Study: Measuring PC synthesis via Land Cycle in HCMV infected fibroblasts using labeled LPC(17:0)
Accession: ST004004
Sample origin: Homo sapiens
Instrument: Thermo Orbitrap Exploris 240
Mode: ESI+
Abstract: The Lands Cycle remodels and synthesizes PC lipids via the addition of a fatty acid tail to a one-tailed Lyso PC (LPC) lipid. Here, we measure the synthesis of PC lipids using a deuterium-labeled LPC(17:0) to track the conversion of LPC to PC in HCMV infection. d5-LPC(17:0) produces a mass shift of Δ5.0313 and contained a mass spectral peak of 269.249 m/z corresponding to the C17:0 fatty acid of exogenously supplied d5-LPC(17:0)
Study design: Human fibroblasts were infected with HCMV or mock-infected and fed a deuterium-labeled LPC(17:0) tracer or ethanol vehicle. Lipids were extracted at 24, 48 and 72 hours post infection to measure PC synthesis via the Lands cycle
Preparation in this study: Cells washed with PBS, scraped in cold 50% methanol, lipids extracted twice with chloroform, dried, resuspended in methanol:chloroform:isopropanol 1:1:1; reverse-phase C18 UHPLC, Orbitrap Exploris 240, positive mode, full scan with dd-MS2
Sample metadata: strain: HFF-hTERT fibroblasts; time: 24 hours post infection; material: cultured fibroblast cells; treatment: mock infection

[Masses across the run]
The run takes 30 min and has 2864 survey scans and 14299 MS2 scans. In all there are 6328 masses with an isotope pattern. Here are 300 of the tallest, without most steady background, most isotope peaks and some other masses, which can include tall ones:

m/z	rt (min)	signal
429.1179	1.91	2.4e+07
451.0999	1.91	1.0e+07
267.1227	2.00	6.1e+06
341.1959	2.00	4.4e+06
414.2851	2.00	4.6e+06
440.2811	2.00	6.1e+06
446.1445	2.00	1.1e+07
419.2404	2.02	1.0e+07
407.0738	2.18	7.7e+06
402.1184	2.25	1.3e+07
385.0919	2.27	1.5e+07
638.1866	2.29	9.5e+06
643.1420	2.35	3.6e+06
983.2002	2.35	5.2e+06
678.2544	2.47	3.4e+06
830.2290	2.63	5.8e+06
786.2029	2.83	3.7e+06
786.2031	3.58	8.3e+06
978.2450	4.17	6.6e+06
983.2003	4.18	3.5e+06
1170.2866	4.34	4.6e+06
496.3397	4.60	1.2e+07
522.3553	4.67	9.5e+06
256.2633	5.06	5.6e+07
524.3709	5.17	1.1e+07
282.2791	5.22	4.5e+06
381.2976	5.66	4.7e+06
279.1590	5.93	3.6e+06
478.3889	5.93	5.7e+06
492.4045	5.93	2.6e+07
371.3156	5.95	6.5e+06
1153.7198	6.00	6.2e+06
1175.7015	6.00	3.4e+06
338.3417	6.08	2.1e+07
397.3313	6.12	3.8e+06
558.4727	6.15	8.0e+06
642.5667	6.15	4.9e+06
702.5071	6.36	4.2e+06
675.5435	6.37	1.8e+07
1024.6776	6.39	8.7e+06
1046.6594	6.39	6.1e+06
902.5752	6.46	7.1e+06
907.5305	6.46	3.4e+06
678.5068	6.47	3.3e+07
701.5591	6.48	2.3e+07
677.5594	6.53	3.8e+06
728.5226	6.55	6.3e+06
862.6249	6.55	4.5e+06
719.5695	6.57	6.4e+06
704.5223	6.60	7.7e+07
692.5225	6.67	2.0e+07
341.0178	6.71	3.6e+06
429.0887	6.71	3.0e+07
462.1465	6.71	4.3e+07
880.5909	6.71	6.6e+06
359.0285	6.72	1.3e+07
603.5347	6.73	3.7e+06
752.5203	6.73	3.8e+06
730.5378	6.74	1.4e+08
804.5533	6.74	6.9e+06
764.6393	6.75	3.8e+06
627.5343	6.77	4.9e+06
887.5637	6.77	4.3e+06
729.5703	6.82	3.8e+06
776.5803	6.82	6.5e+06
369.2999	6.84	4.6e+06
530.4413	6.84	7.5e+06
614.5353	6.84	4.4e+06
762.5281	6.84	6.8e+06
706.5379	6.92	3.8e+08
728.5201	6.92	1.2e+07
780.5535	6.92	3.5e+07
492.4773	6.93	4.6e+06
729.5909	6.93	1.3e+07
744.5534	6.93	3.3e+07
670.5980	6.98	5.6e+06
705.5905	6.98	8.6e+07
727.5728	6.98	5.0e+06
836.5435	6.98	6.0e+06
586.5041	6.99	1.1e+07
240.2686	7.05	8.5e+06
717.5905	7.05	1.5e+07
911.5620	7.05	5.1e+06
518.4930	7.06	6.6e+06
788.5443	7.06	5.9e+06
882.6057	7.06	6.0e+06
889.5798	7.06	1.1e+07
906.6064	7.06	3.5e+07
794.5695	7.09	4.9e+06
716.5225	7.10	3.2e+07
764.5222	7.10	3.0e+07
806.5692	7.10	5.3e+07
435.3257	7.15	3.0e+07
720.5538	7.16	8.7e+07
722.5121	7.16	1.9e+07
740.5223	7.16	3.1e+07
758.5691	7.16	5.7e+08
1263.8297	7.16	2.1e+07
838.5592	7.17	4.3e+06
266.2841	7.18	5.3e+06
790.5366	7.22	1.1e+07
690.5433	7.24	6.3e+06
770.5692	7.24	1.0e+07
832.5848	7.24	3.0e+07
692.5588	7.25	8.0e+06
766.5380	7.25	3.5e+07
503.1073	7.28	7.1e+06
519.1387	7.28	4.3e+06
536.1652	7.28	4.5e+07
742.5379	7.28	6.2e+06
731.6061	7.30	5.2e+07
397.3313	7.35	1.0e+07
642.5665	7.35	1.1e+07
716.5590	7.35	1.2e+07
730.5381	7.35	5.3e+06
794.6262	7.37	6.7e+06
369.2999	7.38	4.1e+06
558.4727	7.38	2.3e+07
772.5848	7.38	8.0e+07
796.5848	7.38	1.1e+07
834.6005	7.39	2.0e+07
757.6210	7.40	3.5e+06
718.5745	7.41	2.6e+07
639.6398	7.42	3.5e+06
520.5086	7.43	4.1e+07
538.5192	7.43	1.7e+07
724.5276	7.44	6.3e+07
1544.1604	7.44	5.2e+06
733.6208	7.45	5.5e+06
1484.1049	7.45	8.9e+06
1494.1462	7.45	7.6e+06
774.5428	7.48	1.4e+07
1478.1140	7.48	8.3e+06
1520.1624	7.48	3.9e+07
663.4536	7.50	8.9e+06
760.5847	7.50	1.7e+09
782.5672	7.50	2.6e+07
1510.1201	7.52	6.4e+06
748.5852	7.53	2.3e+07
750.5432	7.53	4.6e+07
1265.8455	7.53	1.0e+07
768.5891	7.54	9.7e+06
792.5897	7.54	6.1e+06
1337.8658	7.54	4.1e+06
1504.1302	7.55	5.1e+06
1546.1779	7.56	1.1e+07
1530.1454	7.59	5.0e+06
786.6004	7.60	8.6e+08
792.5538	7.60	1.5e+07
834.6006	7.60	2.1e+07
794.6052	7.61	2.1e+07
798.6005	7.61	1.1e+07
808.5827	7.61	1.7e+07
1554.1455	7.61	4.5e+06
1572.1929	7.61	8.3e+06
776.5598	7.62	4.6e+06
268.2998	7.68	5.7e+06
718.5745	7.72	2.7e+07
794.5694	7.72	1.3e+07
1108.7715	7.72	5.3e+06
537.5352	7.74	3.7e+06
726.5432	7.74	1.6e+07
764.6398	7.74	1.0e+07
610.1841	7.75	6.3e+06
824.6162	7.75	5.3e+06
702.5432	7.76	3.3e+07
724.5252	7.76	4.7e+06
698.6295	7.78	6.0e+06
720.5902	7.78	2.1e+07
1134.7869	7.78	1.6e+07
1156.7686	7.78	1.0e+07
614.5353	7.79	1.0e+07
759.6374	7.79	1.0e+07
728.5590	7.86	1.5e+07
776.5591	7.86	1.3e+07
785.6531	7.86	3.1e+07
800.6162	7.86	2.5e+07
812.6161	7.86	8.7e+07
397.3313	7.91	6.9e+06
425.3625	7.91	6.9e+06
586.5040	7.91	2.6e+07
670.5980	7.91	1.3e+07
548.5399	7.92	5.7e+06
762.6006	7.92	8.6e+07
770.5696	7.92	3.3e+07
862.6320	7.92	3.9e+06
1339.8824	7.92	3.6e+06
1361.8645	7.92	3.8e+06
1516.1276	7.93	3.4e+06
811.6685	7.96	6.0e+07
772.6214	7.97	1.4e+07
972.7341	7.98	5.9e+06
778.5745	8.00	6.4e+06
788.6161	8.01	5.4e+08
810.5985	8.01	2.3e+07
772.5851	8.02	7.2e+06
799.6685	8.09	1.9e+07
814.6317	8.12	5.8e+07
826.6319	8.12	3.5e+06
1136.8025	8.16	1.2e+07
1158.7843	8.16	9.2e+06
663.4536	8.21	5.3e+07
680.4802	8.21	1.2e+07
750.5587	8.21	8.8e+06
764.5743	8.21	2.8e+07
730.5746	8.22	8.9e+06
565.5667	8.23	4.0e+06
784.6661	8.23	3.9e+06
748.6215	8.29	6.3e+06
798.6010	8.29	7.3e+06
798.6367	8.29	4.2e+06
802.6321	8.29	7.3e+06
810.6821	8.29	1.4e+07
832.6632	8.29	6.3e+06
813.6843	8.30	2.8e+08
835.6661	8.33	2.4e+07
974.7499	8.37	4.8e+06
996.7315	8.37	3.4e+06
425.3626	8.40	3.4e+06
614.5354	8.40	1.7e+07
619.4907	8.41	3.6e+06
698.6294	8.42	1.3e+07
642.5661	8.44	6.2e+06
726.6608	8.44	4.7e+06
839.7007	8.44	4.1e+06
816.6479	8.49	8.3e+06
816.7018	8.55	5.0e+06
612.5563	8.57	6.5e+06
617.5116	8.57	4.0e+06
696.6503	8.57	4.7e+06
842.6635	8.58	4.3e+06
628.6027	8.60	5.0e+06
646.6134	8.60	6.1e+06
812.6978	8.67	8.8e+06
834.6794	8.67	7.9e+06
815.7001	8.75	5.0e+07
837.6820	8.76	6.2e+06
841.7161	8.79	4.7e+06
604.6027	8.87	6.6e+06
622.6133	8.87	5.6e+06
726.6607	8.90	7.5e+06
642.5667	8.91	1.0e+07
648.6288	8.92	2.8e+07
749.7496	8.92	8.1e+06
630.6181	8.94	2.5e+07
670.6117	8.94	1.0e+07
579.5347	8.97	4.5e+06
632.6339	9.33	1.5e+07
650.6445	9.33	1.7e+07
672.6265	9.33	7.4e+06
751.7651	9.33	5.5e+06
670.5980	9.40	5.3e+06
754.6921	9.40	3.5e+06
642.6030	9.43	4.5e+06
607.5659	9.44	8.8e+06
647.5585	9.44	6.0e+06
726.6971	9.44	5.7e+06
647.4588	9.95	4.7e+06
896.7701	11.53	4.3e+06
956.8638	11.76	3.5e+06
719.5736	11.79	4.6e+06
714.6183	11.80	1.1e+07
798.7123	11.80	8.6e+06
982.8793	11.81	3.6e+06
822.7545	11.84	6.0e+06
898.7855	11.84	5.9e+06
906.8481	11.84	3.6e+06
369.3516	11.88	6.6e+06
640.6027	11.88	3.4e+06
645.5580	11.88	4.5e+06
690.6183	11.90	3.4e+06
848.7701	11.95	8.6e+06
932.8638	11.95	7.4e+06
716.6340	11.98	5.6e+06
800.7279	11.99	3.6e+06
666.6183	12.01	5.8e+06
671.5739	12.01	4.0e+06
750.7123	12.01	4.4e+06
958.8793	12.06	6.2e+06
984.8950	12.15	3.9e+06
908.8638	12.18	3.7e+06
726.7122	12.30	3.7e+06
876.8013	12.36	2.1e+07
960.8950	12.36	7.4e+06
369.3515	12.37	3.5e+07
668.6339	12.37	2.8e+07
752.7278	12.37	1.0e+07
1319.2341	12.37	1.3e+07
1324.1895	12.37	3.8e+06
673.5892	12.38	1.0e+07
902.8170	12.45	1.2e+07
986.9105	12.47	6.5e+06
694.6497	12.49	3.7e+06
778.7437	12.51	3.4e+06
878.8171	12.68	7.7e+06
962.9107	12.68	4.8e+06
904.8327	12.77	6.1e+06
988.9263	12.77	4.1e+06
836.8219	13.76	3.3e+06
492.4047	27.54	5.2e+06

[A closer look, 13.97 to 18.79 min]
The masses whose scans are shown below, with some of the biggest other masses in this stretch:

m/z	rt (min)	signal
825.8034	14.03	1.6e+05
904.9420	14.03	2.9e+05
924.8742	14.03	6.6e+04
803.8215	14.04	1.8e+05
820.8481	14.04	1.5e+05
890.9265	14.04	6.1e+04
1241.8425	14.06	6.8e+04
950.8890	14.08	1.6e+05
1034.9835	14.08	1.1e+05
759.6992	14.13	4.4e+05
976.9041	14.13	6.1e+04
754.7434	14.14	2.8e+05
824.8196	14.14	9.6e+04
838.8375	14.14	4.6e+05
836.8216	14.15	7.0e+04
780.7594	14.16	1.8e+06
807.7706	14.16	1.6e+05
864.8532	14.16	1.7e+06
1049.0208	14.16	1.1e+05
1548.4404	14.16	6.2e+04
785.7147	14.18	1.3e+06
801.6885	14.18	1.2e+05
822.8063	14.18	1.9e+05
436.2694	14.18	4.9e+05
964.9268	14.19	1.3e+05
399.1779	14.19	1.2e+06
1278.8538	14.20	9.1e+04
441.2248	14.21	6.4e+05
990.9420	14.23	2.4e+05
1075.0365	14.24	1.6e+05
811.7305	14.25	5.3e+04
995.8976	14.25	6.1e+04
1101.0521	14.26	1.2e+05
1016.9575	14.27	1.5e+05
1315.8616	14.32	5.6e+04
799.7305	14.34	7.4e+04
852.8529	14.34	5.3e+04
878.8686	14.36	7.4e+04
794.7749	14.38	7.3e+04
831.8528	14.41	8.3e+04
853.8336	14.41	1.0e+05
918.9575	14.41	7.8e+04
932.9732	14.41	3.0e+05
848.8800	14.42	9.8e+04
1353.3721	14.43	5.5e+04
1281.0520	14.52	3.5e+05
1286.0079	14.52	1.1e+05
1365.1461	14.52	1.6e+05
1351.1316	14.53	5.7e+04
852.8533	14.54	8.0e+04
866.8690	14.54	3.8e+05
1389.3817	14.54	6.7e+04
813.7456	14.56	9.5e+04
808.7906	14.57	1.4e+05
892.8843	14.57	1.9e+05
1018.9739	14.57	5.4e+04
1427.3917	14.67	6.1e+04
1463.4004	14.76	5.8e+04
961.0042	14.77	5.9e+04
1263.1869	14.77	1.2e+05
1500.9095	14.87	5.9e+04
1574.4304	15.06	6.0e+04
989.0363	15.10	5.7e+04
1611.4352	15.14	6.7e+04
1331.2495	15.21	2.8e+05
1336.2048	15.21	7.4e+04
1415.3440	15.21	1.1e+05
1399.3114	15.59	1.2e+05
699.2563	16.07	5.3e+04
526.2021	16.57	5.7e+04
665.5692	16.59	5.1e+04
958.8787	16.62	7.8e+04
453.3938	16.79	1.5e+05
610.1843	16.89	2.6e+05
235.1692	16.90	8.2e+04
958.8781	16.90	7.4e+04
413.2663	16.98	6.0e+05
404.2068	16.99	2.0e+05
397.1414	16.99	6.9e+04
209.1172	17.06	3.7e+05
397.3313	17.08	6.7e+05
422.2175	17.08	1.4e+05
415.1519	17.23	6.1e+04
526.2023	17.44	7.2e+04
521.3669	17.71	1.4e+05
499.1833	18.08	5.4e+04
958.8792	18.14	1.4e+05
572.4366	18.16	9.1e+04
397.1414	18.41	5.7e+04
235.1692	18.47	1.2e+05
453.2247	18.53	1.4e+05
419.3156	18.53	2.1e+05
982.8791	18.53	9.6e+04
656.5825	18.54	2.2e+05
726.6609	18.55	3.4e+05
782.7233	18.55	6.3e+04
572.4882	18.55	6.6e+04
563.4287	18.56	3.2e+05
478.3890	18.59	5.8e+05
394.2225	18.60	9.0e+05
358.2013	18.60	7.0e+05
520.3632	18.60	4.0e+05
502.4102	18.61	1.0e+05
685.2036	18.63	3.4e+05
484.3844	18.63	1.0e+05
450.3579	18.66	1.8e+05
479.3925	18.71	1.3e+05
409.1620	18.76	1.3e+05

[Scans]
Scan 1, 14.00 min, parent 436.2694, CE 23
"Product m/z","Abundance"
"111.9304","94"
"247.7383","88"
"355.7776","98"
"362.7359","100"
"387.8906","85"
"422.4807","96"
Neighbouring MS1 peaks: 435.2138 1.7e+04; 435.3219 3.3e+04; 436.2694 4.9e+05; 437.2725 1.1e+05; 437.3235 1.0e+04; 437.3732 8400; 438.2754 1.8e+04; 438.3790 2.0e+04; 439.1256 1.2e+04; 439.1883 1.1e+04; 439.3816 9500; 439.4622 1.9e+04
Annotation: Best ion formula, uncertain: C24H38NO6+. Another ion of the same compound would help confirm this. Much of the strong signal is not assigned to this ion.

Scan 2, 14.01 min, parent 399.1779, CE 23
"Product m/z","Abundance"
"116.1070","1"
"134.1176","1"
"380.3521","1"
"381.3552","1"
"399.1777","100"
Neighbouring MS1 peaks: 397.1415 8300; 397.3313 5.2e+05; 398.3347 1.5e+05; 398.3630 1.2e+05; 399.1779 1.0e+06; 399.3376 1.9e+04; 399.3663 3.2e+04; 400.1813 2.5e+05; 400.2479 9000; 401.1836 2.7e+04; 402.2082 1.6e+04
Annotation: Best ion formula, uncertain: C21H28NaO6+. Another ion of the same compound would help confirm this.

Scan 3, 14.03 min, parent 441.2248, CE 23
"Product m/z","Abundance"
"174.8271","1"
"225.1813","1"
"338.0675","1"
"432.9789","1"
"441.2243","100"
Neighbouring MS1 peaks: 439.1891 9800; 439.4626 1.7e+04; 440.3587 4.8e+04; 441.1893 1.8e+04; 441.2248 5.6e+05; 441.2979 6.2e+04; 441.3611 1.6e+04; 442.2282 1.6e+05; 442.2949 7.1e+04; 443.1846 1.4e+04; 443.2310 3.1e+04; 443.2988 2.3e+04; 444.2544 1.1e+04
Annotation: Best ion formula, uncertain: C24H34NaO6+.

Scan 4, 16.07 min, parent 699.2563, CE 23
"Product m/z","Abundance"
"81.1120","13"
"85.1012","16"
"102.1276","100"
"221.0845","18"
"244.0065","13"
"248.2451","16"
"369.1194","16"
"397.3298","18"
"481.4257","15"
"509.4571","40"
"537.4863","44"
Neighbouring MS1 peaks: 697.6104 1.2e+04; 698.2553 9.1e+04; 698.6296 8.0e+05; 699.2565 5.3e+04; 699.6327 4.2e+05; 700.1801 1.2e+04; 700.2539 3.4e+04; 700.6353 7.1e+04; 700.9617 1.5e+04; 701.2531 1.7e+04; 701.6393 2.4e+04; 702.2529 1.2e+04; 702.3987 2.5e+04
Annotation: No confident formula. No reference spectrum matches. The spectrum may be mixed.

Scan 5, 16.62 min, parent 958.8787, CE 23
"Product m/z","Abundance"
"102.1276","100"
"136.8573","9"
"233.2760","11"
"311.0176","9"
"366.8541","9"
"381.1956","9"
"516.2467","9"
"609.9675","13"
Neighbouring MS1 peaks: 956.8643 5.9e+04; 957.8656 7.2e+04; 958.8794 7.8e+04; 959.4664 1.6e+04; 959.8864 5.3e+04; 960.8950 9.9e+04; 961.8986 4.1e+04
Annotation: Best ion formula, uncertain: C61H116NO6+.

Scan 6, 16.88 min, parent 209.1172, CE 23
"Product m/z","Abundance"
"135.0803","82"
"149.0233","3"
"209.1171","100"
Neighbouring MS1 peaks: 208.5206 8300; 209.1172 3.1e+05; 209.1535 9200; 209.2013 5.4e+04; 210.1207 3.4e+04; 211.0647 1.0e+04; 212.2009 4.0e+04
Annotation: C12H17O3+; most likely C12H16O3 as [M+H]+. No structure assigned.
Peak assignments:
  209.1171 C12H17O3+ precursor
  135.0803 C9H11O+ loss of C3H6O2

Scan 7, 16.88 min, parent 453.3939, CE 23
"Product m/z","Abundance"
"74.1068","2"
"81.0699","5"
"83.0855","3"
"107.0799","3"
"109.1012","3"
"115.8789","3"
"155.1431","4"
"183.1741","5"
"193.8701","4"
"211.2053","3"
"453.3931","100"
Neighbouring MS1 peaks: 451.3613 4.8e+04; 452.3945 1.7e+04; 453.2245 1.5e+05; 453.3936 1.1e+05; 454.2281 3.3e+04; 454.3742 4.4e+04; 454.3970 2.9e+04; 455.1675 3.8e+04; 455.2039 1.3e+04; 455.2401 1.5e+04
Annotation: Best ion formula, uncertain: C28H53O4+. The spectrum may be mixed.
Structure candidates for C28H52O4 [M+H]+, most likely first:
  (3-undecanoyloxycyclohexyl) undecanoate, CCCCCCCCCCC(=O)OC1CCCC(OC(=O)CCCCCCCCCC)C1 (12%)
  none of these (88%)
Peak assignments:
  453.3931 C28H53O4+ precursor
  211.2053 C14H27O+
  183.1741 C12H23O+
  155.1431 C10H19O+
  109.1012 C8H13+
  83.0855 C6H11+
  81.0699 C6H9+

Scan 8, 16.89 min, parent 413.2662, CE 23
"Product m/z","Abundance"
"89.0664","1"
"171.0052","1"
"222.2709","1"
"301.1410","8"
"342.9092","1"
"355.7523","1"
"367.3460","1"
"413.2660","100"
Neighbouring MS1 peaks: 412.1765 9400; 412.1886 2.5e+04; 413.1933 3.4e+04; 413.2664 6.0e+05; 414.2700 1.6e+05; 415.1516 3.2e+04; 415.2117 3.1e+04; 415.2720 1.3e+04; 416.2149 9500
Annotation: [M+Na]+ of C24H38O4; a weak lead is Dioctyl Phthalate, CCCCCCCCOC(=O)c1ccccc1C(=O)OCCCCCCCC or something close to it.
Peak assignments:
  413.2660 C24H38NaO4+ precursor
  301.1410 C16H22NaO4+

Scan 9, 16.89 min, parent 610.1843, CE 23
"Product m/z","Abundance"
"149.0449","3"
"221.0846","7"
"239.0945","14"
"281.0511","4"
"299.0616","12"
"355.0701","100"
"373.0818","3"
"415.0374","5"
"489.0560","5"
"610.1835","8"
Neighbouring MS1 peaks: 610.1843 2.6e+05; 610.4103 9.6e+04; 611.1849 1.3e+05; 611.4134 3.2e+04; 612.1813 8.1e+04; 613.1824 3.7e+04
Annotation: Reads as siloxane background ion.

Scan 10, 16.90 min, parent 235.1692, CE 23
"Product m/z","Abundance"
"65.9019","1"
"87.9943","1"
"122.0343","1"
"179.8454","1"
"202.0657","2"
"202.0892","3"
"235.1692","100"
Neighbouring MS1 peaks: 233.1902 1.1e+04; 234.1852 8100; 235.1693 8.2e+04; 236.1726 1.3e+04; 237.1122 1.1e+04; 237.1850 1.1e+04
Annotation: The ion is C15H23O2+. This scan alone may not settle the call.

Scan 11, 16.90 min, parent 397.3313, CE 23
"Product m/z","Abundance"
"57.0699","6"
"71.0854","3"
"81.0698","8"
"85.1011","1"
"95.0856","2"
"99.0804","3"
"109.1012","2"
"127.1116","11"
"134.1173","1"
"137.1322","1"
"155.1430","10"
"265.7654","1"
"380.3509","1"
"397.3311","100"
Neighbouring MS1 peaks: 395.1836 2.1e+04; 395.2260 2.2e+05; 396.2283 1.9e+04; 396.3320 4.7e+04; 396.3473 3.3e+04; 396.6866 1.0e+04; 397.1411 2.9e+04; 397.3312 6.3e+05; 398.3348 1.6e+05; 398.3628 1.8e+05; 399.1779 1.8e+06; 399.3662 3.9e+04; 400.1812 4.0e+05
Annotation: The ion is C24H45O4+.
Structure candidates for C24H46O5 [M+H-H2O]+, most likely first:
  [2-(hydroxymethyl)-2-(octanoyloxymethyl)butyl] decanoate, CCCCCCCCCC(=O)OCC(CC)(CO)COC(=O)CCCCCCC (18%)
  none of these (82%)
Peak assignments:
  397.3311 C24H45O4+ precursor
  155.1430 C10H19O+
  137.1322 C10H17+
  127.1116 C8H15O+
  109.1012 C8H13+
  99.0804 C6H11O+
  95.0856 C7H11+
  85.1011 C6H13+
  81.0698 C6H9+
  71.0854 C5H11+
  57.0699 C4H9+

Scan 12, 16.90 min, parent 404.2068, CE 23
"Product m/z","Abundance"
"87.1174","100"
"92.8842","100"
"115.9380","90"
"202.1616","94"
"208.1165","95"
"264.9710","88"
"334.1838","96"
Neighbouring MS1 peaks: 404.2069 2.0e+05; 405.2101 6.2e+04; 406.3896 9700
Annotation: Best ion formula, uncertain: C22H30NO6+. Much of the strong signal is not assigned to this ion.

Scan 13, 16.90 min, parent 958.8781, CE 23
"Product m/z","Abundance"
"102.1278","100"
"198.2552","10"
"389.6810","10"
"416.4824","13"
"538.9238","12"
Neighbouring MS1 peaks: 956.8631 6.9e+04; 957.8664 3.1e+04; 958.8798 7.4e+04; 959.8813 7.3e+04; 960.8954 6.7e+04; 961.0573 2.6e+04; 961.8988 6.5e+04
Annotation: Best ion formula, uncertain: C61H116NO6+. This scan alone may not settle the call.

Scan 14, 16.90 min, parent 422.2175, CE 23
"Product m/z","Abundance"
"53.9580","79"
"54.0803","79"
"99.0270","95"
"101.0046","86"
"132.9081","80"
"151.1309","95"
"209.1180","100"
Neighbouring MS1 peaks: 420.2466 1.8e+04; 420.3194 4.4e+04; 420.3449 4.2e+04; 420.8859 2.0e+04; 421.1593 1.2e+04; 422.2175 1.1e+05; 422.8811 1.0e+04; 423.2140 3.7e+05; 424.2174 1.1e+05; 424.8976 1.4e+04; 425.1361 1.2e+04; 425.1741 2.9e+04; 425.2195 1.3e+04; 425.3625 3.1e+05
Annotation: Best ion formula, uncertain: C22H32NO7+. This scan alone may not settle the call. Much of the strong signal is not assigned to this ion.

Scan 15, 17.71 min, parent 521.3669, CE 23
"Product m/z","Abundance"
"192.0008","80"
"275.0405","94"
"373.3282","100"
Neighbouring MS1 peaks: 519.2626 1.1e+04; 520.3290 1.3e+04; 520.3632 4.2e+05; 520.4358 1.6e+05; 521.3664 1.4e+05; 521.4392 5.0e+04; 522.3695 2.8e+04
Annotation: Best ion formula, uncertain: C30H50NO6+. What was isolated is the M+1 isotope of that ion.

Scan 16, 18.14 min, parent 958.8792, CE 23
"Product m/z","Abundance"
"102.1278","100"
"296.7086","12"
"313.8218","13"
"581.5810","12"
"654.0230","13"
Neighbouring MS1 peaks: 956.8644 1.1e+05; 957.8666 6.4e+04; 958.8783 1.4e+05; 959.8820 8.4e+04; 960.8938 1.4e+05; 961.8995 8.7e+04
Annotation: Best ion formula, uncertain: C61H116NO6+. Likely class: Glycerolipids.

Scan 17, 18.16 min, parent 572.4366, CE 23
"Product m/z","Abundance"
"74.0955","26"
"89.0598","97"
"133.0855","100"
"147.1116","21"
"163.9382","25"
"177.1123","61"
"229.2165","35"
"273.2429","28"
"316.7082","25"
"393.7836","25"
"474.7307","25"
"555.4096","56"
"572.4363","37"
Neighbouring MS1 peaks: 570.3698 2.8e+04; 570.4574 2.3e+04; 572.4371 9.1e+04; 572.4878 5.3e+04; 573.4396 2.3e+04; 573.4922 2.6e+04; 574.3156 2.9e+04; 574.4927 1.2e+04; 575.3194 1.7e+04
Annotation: The ion is C28H62NO10+.
Peak assignments:
  572.4363 C28H62NO10+ precursor
  555.4096 C28H59O10+ loss of NH3
  273.2429 C16H33O3+
  229.2165 C14H29O2+
  177.1123 C8H17O4+
  133.0855 C6H13O3+
  89.0598 C4H9O2+

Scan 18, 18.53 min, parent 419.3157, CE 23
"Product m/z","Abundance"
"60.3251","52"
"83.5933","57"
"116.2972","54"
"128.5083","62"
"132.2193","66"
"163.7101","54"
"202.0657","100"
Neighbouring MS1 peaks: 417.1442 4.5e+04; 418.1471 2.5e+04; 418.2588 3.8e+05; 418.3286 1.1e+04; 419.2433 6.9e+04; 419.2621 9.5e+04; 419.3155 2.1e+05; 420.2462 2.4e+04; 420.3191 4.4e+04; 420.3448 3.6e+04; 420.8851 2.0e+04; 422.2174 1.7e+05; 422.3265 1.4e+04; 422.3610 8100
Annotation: Best ion formula, uncertain: C26H43O4+. This scan alone may not settle the call. Much of the strong signal is not assigned to this ion.

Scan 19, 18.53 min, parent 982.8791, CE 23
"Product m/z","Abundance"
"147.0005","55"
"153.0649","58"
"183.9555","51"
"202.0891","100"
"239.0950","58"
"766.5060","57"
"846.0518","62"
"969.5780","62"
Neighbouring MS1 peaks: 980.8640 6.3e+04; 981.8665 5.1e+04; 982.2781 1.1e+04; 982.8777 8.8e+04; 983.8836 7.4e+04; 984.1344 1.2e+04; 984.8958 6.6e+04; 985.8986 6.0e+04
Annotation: Best ion formula, uncertain: C63H116NO6+. This scan alone may not settle the call. Much of the strong signal is not assigned to this ion.

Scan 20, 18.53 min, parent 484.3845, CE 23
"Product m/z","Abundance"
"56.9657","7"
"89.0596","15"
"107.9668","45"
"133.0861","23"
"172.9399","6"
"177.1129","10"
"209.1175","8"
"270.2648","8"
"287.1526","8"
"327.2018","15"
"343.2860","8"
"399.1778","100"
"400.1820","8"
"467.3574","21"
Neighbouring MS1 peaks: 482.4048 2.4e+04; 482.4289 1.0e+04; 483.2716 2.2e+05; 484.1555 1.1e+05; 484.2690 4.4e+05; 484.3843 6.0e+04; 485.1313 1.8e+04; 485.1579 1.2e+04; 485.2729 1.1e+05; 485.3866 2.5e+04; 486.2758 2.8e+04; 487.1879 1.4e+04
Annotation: C24H54NO8+; most likely C24H50O8 as [M+NH4]+. No structure assigned. The spectrum may be mixed.

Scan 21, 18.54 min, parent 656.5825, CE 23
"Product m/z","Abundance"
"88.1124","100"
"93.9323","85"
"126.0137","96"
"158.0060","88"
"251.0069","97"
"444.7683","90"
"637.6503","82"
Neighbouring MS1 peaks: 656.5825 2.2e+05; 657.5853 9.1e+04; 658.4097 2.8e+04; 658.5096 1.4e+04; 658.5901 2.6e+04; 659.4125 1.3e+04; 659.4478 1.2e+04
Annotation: Best ion formula, uncertain: C39H78NO6+. This scan alone may not settle the call. Much of the strong signal is not assigned to this ion.

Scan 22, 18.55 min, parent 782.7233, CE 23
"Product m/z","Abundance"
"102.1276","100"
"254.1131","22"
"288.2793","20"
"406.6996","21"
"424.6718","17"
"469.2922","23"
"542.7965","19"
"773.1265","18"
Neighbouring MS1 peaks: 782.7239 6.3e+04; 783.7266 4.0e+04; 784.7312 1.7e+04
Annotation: Best ion formula, uncertain: C48H96NO6+.

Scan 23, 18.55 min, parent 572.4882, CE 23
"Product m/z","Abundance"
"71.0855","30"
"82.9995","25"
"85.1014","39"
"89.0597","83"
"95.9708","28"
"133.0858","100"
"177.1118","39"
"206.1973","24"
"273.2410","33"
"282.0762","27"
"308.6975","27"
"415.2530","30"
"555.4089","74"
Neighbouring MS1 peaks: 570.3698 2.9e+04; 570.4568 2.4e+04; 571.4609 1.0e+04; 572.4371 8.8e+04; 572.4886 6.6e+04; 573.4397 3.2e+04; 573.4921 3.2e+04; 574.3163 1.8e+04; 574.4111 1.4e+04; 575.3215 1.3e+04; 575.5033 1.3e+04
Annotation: Best ion formula, uncertain: C33H66NO6+. The spectrum may be mixed.
Peak assignments:
  85.1014 C6H13+
  71.0855 C5H11+

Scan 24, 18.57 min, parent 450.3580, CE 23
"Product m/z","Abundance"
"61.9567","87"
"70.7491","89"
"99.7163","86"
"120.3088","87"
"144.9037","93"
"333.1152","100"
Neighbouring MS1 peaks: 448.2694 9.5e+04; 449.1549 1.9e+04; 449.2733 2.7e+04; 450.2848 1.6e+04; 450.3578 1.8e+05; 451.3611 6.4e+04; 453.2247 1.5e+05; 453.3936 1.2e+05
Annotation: Best ion formula, uncertain: C27H48NO4+. Much of the strong signal is not assigned to this ion.

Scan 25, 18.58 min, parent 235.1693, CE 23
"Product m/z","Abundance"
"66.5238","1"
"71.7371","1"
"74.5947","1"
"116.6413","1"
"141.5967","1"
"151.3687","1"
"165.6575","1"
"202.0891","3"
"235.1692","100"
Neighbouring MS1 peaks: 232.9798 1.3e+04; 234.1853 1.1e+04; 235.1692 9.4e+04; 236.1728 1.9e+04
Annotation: The ion is C15H23O2+. This scan alone may not settle the call.

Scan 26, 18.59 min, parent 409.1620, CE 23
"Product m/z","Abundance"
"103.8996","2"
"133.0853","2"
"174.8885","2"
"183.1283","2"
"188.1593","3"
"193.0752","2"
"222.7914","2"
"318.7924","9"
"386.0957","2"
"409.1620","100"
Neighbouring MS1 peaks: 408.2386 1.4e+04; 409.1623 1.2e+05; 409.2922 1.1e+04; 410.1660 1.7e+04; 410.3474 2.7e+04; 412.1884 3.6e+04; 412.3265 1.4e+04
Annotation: Best ion formula, uncertain: C22H26NaO6+. Another ion of the same compound would help confirm this.

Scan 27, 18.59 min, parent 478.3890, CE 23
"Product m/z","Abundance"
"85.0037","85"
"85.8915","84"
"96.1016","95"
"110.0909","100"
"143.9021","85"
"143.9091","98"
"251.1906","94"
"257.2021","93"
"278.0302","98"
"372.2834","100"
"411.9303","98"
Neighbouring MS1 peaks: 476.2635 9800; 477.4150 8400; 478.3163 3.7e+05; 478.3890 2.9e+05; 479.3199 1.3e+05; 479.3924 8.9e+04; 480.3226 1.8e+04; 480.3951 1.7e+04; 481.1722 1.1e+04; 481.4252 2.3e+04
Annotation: Best ion formula, uncertain: C29H52NO4+. This scan alone may not settle the call. Much of the strong signal is not assigned to this ion. The spectrum may be mixed.

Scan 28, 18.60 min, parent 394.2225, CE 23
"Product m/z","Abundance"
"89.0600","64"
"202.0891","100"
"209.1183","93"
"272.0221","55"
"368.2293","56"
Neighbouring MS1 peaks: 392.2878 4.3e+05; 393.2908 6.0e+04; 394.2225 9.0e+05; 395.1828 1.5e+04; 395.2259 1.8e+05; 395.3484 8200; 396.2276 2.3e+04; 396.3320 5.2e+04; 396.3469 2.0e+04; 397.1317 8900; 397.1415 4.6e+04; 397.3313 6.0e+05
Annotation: Best ion formula, uncertain: C21H32NO6+. This scan alone may not settle the call.

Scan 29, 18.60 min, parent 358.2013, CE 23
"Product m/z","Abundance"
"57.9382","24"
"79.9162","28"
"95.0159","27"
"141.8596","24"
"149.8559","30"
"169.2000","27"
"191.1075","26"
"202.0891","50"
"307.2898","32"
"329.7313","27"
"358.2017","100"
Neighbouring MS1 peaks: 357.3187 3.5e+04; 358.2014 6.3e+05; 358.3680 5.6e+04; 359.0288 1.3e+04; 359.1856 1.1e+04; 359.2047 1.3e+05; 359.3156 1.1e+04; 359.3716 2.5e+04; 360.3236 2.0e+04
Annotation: Best ion formula, uncertain: C21H28NO4+. This scan alone may not settle the call.

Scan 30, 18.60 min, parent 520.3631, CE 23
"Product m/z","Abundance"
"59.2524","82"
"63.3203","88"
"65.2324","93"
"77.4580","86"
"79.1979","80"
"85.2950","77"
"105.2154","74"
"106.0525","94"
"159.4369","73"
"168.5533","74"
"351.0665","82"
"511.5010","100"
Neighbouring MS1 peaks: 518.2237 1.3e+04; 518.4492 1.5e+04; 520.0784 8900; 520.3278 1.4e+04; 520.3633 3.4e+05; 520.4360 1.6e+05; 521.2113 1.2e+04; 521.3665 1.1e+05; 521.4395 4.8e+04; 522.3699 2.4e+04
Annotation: Best ion formula, uncertain: C30H50NO6+. Much of the strong signal is not assigned to this ion.

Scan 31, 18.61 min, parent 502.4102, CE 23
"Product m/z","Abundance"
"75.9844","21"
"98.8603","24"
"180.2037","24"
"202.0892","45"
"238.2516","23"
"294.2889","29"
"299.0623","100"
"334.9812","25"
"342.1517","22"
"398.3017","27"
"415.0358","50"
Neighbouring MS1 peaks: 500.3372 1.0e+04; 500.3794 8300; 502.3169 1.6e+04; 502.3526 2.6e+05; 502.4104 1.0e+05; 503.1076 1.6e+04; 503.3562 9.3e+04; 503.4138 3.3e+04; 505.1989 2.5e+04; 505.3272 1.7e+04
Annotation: Reads as siloxane background ion. This scan alone may not settle the call. The spectrum may be mixed.

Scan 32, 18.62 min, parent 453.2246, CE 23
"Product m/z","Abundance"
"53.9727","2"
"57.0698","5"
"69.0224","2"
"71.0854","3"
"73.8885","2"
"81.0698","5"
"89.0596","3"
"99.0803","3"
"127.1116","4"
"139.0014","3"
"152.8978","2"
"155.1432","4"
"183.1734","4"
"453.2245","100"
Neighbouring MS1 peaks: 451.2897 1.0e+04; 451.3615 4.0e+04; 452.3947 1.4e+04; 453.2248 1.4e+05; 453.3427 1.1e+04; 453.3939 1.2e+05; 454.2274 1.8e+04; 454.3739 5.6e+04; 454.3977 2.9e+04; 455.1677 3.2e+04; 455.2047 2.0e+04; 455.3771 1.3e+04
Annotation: Best ion formula, uncertain: C25H34NaO6+. Another ion of the same compound would help confirm this.
Peak assignments:
  453.2245 C25H34NaO6+ precursor
  183.1734 C12H23O+
  155.1432 C10H19O+
  127.1116 C8H15O+
  99.0803 C6H11O+
  81.0698 C6H9+
  71.0854 C5H11+
  57.0698 C4H9+

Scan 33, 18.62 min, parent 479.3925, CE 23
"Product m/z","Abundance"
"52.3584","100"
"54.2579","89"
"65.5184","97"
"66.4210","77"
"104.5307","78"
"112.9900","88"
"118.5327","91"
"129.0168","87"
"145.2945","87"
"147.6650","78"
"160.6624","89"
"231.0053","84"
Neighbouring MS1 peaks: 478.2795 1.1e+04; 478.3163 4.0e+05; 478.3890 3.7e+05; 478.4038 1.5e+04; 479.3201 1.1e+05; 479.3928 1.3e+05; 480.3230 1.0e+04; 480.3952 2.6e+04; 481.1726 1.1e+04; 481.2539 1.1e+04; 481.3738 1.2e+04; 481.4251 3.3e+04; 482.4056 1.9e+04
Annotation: Best ion formula, uncertain: C29H52NO4+. What was isolated is the M+1 isotope of that ion.

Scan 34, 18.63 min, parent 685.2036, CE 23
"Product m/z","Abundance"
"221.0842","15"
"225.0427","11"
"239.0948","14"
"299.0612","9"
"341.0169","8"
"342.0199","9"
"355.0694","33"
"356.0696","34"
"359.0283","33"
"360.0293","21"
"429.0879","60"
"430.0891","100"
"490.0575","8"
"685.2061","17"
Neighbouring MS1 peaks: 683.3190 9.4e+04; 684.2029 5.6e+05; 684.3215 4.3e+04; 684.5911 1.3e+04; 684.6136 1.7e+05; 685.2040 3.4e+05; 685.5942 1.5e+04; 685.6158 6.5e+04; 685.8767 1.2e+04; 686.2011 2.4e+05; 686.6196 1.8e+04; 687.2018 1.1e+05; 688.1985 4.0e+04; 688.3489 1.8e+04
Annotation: Reads as siloxane background ion.

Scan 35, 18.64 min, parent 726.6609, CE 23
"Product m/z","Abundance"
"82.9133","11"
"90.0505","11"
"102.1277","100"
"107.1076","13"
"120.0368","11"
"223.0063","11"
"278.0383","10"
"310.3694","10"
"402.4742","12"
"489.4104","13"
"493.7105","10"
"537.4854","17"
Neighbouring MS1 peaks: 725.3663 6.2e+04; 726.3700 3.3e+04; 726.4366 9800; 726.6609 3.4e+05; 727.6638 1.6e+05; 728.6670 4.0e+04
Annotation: Best ion formula, uncertain: C44H88NO6+.

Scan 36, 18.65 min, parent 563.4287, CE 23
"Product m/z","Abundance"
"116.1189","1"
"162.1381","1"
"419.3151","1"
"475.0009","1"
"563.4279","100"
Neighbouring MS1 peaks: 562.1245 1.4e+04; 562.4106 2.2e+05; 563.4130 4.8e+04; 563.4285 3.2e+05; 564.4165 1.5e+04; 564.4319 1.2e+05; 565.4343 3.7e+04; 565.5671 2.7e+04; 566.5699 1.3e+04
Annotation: Best ion formula, uncertain: C32H60NaO6+. This scan alone may not settle the call.

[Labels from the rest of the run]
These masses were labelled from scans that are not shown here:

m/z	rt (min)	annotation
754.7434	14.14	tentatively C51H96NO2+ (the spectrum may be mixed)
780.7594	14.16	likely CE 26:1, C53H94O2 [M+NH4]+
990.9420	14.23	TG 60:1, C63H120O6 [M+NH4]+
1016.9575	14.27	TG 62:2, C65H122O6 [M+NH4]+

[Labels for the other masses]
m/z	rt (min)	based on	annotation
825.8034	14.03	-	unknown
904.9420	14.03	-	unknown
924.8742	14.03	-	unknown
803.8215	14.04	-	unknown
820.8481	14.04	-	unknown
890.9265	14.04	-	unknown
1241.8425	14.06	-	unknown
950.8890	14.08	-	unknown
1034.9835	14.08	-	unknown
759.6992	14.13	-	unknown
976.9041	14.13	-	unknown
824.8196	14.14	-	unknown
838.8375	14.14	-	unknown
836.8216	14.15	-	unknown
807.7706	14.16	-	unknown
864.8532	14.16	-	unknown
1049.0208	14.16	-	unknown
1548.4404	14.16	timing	probably [2M+Na]+ of the molecule that gives 780.7594 (likely CE 26:1)
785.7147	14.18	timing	probably [M+Na]+ of the molecule that gives 780.7594 (likely CE 26:1)
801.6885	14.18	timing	probably [M+K]+ of the molecule that gives 780.7594 (likely CE 26:1)
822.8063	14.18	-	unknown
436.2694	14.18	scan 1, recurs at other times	tentatively C24H38NO6+ (the spectrum may be mixed) (perhaps background, or a peak's tail)
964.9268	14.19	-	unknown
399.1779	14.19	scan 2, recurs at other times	tentatively C21H28NaO6+ (perhaps background, or a peak's tail)
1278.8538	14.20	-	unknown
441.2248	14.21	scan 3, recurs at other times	tentatively C24H34NaO6+ (perhaps background, or a peak's tail)
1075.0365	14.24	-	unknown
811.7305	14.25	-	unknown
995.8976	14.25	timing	probably [M+Na]+ of the molecule that gives 990.9420 (TG 60:1)
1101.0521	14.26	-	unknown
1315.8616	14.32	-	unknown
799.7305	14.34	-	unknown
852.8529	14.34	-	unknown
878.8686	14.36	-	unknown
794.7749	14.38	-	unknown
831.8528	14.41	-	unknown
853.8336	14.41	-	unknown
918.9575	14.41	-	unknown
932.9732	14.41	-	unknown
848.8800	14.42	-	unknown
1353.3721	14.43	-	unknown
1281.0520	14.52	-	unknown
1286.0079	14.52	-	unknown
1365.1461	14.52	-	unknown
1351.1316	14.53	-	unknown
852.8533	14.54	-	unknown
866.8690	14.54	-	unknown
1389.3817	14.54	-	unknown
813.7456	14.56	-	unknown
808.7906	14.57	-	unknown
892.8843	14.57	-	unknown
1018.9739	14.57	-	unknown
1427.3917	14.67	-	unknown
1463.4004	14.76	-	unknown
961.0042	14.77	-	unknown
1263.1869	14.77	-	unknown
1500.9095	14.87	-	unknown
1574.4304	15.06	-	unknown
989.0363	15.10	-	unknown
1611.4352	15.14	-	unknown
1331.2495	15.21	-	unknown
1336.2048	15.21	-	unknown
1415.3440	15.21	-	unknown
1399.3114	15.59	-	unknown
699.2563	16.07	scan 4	unknown
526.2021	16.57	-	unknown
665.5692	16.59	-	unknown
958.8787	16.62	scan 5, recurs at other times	tentatively C61H116NO6+ (perhaps background, or a peak's tail)
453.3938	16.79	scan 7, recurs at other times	tentatively C28H53O4+ (the spectrum may be mixed) (perhaps background, or a peak's tail)
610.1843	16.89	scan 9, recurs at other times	probably a siloxane background ion (perhaps background, or a peak's tail)
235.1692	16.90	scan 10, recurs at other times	probably C15H23O2+ (perhaps background, or a peak's tail)
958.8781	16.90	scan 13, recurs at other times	tentatively C61H116NO6+ (perhaps background, or a peak's tail)
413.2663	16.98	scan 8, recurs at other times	tentatively Dioctyl Phthalate or an isomer, C24H38O4 [M+Na]+, usually a lab contaminant (perhaps background, or a peak's tail)
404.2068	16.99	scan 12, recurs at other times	tentatively C22H30NO6+ (the spectrum may be mixed) (perhaps background, or a peak's tail)
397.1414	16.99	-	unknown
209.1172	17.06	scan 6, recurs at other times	probably C12H16O3 [M+H]+ (perhaps background, or a peak's tail)
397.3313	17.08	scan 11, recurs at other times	C24H45O4+ (perhaps background, or a peak's tail)
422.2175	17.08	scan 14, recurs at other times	tentatively C22H32NO7+ (the spectrum may be mixed) (perhaps background, or a peak's tail)
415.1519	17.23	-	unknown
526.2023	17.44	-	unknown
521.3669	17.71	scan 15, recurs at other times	perhaps an isotope peak of C30H50NO6+ (perhaps background, or a peak's tail)
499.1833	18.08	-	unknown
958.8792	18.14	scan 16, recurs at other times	tentatively C61H116NO6+ (perhaps background, or a peak's tail)
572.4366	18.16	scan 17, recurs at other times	C28H62NO10+ (perhaps background, or a peak's tail)
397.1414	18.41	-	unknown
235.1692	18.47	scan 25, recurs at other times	probably C15H23O2+ (perhaps background, or a peak's tail)
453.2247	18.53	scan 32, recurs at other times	tentatively C25H34NaO6+ (perhaps background, or a peak's tail)
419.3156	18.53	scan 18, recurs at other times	tentatively C26H43O4+ (the spectrum may be mixed) (perhaps background, or a peak's tail)
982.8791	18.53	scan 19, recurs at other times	tentatively C63H116NO6+ (the spectrum may be mixed) (perhaps background, or a peak's tail)
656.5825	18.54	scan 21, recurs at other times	tentatively C39H78NO6+ (the spectrum may be mixed) (perhaps background, or a peak's tail)
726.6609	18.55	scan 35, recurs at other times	tentatively C44H88NO6+ (perhaps background, or a peak's tail)
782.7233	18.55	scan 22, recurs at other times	tentatively C48H96NO6+ (perhaps background, or a peak's tail)
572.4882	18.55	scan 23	tentatively C33H66NO6+ (the spectrum may be mixed)
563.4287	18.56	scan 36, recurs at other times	tentatively C32H60NaO6+ (perhaps background, or a peak's tail)
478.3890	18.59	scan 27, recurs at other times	tentatively C29H52NO4+ (the spectrum may be mixed) (perhaps background, or a peak's tail)
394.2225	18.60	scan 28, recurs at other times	tentatively C21H32NO6+ (perhaps background, or a peak's tail)
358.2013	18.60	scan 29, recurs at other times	tentatively C21H28NO4+ (perhaps background, or a peak's tail)
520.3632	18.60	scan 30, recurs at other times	tentatively C30H50NO6+ (the spectrum may be mixed) (perhaps background, or a peak's tail)
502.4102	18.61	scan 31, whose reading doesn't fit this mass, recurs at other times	unknown (perhaps background, or a peak's tail)
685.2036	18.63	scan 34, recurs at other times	probably a siloxane background ion (perhaps background, or a peak's tail)
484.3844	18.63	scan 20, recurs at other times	probably C24H50O8 [M+NH4]+ (the spectrum may be mixed) (perhaps background, or a peak's tail)
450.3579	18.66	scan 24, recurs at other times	tentatively C27H48NO4+ (the spectrum may be mixed) (perhaps background, or a peak's tail)
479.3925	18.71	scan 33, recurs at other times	perhaps an isotope peak of C29H52NO4+ (perhaps background, or a peak's tail)
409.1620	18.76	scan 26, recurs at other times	tentatively C22H26NaO6+ (perhaps background, or a peak's tail)

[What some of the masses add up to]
- At 14.16 min, 4 masses probably come from one molecule, likely CE 26:1 (C53H94O2): 780.7594 [M+NH4]+, 785.7147 [M+Na]+, 801.6885 [M+K]+ and 1548.4404 [2M+Na]+.
- At 14.23 min, 2 masses probably come from one molecule, TG 60:1 (C63H120O6): 990.9420 [M+NH4]+ and 995.8976 [M+Na]+.